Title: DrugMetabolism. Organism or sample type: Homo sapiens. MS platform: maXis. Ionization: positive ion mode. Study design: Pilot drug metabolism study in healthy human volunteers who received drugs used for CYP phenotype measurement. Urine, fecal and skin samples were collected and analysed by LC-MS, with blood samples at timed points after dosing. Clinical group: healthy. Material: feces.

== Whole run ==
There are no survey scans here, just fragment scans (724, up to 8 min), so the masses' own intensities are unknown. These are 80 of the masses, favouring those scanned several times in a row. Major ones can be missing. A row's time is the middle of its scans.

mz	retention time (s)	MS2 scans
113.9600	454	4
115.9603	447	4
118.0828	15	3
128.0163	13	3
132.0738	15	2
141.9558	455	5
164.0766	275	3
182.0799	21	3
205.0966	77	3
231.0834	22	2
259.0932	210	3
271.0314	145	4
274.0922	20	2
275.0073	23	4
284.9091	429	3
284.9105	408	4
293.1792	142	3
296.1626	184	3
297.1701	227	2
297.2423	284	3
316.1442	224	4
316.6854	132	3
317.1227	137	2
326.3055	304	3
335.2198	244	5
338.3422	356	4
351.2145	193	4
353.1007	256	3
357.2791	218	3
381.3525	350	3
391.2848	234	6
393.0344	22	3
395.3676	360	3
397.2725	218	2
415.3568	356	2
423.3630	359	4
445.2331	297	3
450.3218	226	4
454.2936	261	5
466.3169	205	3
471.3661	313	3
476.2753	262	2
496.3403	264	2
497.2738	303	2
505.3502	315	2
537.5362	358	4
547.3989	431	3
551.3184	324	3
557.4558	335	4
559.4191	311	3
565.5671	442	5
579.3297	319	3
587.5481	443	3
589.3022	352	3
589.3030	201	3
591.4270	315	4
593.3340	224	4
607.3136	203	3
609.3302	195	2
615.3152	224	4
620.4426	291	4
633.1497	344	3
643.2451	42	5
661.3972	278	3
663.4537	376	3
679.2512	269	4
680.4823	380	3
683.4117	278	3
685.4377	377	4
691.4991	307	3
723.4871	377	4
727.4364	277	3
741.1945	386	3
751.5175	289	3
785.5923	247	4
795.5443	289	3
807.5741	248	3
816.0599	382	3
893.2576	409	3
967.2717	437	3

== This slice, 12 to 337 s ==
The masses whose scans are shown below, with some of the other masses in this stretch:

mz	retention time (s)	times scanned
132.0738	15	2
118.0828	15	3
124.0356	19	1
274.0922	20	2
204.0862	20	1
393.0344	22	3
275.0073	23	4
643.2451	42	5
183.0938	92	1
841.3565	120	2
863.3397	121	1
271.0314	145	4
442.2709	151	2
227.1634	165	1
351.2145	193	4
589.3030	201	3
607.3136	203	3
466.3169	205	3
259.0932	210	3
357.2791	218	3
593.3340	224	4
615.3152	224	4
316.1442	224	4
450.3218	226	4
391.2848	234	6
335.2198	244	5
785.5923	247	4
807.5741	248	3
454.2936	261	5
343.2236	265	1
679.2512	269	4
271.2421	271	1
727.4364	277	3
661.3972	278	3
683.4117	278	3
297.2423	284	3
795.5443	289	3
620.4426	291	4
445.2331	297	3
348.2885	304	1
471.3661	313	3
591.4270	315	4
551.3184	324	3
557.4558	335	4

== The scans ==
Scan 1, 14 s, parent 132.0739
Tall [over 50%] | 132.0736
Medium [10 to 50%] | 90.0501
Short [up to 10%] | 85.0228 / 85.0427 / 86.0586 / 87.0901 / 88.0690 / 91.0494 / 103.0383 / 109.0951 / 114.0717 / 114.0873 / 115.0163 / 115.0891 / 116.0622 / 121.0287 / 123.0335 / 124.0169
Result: Low-mass fragments fit 86.0586 C4H8NO+.

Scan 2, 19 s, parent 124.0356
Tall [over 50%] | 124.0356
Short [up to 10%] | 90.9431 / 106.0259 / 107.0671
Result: Ion formula probably C4H7NNaO2+. This scan alone may not settle the call.

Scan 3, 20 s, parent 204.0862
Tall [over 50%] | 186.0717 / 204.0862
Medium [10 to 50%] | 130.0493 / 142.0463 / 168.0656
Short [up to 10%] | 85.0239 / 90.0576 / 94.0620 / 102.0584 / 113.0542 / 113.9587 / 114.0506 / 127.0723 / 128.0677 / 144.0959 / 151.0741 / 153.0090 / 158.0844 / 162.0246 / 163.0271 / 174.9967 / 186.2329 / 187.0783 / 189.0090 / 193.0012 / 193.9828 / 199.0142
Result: Ion formula probably C8H14NO5+.

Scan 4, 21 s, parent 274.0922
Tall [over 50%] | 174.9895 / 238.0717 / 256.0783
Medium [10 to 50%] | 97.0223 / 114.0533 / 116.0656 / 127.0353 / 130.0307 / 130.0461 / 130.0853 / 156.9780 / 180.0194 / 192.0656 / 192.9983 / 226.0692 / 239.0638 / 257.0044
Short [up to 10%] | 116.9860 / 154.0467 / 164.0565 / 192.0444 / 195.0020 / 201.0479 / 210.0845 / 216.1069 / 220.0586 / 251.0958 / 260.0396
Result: Composition C11H16NO7+; not identified further. This scan alone may not settle the call. (p = 0.96).
Ranked candidates for C11H17NO8 [M+H-H2O]+: N-Fructosyl pyroglutamate, O=C(O)C1CCC(=O)N1CC1(O)OC(CO)C(O)C1O, p=0.11; O=C(O)C1CCC(=O)N1CC1(O)OCC(O)C(O)C1O, p=0.06; O=C(CN1C(=O)CCC1C(=O)O)C(O)C(O)C(O)CO, p=0.04; not listed, p=0.79
Peak formulas, by exact mass: 256.0783: C11H14NO6+ loss of H2O; 238.0717: C11H12NO5+ loss of 2 H2O; 226.0692: C10H12NO5+ loss of CH4O2; 220.0586: C11H10NO4+ loss of 3 H2O; 192.0656: C10H10NO3+; 130.0853: C6H12NO2+; 114.0533: C5H8NO2+

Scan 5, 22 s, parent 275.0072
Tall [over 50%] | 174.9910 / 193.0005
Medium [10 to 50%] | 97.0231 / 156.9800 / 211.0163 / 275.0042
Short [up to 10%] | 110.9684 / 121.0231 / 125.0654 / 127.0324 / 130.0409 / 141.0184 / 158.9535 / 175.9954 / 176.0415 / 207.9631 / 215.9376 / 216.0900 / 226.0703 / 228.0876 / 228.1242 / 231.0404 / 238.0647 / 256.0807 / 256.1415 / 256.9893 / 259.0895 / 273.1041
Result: Reads as metal adduct ion. This scan alone may not settle the call. (p = 0.71)

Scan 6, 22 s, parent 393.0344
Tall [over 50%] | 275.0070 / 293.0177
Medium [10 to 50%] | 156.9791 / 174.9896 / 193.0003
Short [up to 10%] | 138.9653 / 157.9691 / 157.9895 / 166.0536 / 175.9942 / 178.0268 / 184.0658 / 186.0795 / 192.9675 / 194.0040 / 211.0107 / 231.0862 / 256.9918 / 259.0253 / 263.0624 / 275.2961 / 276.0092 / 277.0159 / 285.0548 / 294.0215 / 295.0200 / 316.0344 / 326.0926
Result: Reads as metal adduct ion. (p = 0.52)

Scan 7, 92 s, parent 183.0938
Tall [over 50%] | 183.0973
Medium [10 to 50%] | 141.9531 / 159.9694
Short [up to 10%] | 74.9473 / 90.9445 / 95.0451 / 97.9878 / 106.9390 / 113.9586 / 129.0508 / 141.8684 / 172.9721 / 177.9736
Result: Reads as inorganic or metal-containing ion. This scan alone may not settle the call. (p = 0.66)

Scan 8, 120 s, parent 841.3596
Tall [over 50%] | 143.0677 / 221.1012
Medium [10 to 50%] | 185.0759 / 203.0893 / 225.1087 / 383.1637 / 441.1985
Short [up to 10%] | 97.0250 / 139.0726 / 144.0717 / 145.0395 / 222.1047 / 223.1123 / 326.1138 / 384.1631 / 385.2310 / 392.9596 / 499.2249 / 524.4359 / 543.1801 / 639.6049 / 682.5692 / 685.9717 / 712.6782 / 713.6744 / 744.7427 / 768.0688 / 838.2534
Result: Likely formula C33H60O24 ([M+H]+, ion C33H61O24+). This scan alone may not settle the call. (p = 0.72).
Peak formulas, by exact mass: 543.1801: C17H35O19+; 441.1985: C18H33O12+; 383.1637: C26H23O3+; 223.1123: C16H15O+; 221.1012: C9H17O6+; 203.0893: C9H15O5+

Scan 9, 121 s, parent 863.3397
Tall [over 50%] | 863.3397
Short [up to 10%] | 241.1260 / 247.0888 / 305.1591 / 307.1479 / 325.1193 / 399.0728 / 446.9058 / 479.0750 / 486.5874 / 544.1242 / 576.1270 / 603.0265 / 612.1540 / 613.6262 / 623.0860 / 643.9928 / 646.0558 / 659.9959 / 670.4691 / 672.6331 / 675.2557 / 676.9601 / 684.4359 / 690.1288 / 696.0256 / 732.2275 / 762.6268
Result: Comes out with scan 8, and the two masses fit one molecule, C33H60O24, as [M+H]+ there and [M+Na]+ here. So this ion is probably C33H60NaO24+.

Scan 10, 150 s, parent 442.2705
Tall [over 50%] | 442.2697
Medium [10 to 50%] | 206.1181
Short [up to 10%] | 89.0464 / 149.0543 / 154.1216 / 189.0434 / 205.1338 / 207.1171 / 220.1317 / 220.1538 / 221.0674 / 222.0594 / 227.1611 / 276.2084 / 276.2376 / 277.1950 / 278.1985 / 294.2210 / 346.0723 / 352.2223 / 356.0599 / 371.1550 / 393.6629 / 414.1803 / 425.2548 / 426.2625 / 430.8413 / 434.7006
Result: Likely formula C25H35N3O4 ([M+H]+, ion C25H36N3O4+). (p = 0.80). Likely class: Phenols. This scan alone may not settle the call.
Ranked candidates for C25H35N3O4 [M+H]+: NCCCCN(CCCNC(=O)CCc1ccc(O)cc1)C(=O)CCc1ccc(O)cc1 (in silico), p=0.09; O=C(CCc1ccc(O)cc1)NCCCCNCCCNC(=O)CCc1ccc(O)cc1 (in silico), p=0.04; not listed, p=0.87
Peak formulas, by exact mass: 442.2697: C25H36N3O4+ (precursor); 294.2210: C21H28N+; 277.1950: C21H25+; 276.2084: C16H26N3O+; 220.1538: C10H22NO4+; 220.1317: C13H18NO2+; 207.1171: C16H15+; 206.1181: C12H16NO2+; 205.1338: C12H17N2O+; 154.1216: C9H16NO+; 149.0543: C4H9N2O4+

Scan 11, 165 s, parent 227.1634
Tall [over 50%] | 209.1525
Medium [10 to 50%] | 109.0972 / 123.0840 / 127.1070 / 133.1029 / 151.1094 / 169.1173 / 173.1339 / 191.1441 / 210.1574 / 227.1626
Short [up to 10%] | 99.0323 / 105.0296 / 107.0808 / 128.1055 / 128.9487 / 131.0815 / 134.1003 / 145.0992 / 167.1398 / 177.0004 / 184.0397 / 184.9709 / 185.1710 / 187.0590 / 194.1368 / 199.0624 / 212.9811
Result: Ion formula probably C13H23O3+. (p = 0.80).
Peak formulas, by exact mass: 227.1626: C13H23O3+ (precursor); 209.1525: C13H21O2+ loss of H2O; 191.1441: C13H19O+ loss of 2 H2O; 151.1094: C10H15O+ loss of C3H8O2; 145.0992: C11H13+

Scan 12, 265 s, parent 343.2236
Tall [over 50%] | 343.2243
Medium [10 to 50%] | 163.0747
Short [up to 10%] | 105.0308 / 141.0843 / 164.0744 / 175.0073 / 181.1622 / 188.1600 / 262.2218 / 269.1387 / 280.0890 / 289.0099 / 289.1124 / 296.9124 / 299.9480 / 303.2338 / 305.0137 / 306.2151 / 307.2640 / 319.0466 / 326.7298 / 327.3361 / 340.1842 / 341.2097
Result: Composition C22H31O3+; not identified further. This scan alone may not settle the call.

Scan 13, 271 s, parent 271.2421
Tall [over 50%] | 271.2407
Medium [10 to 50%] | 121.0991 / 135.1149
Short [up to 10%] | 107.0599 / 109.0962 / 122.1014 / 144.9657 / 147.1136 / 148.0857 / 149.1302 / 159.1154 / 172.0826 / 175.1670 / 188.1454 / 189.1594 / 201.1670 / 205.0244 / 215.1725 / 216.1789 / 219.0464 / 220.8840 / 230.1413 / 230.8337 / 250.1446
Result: Ion formula probably C20H31+.

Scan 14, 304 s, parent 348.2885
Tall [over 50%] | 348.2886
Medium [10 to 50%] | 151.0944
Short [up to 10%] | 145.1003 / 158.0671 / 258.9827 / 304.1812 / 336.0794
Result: Ion formula probably C20H39NNaO2+. This ion alone may not settle the call. (p = 0.79).
Peak formulas, by exact mass: 348.2886: C20H39NNaO2+ (precursor); 145.1003: C11H13+

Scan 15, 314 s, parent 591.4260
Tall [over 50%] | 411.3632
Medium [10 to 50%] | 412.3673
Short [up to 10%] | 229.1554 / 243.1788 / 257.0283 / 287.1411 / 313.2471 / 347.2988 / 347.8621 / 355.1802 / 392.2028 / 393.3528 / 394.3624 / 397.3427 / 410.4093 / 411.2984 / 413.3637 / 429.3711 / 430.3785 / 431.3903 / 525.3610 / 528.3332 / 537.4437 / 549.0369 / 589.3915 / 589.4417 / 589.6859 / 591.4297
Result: Likely formula C35H58O7 ([M+H]+, ion C35H59O7+). (p = 0.79).
Ranked candidates for C35H58O7 [M+H]+: CCC(CCC(C)C1CCC2C3C(=O)C=C4CC(OC5OC(CO)C(O)C(O)C5O)CCC4(C)C3CCC12C)C(C)C, p=0.45; not listed, p=0.55
Peak formulas, by exact mass: 591.4297: C35H59O7+ (precursor); 429.3711: C29H49O2+; 411.3632: C29H47O+; 393.3528: C29H45+

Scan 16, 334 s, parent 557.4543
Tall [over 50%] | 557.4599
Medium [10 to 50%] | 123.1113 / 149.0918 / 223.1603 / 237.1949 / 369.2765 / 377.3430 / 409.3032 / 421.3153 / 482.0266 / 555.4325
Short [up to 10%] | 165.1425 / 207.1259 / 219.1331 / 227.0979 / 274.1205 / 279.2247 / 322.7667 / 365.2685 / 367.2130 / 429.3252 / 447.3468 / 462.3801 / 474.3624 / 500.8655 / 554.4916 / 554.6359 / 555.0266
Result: Ion formula probably C36H61O4+. This scan alone may not settle the call.

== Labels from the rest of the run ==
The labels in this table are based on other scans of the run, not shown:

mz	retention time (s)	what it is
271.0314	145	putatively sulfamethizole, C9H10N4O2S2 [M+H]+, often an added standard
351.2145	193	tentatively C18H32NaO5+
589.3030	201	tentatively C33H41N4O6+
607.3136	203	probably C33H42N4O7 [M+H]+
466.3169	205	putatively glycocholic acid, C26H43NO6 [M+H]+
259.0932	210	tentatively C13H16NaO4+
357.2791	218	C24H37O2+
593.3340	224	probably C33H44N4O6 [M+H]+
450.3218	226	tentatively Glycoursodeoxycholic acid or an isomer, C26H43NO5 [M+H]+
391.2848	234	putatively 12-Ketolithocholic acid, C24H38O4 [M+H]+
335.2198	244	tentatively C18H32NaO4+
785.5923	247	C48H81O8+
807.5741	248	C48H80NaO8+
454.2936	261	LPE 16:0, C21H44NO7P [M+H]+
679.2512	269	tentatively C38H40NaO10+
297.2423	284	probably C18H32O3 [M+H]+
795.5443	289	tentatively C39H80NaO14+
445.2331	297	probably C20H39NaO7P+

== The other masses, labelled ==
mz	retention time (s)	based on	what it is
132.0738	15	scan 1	unassigned
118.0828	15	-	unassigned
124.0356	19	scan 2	tentatively C4H7NNaO2+
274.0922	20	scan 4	probably C11H16NO7+
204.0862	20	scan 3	tentatively C8H14NO5+
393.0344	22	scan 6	probably a metal adduct ion
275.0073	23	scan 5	probably a metal adduct ion
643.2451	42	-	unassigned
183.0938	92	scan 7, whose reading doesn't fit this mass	unassigned
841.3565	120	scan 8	probably C33H60O24 [M+H]+
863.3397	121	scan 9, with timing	probably [M+Na]+ of the molecule that gives 841.3565 (C33H60O24)
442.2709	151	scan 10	probably C25H35N3O4 [M+H]+
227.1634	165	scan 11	tentatively C13H23O3+
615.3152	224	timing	probably [M+Na]+ of the molecule that gives 593.3340 (C33H44N4O6)
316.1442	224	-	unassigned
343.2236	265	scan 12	probably C22H31O3+
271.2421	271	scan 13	tentatively C20H31+
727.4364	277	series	probably an ethoxylated polymer, in a series 44.026 Da apart in neutral mass
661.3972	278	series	probably an ethoxylated polymer, in a series 44.026 Da apart in neutral mass
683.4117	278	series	probably an ethoxylated polymer, in a series 44.026 Da apart in neutral mass
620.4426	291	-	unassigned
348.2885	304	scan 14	tentatively C20H39NNaO2+
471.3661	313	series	probably an ethoxylated polymer, in a series 44.026 Da apart in neutral mass
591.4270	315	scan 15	probably C35H58O7 [M+H]+
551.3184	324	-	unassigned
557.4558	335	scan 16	tentatively C36H61O4+

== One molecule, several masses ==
- At 120 s, 2 masses probably come from one molecule, C33H60O24: 841.3565 [M+H]+ and 863.3397 [M+Na]+.
- At 224 s, 2 masses probably come from one molecule, C33H44N4O6: 593.3340 [M+H]+ and 615.3152 [M+Na]+.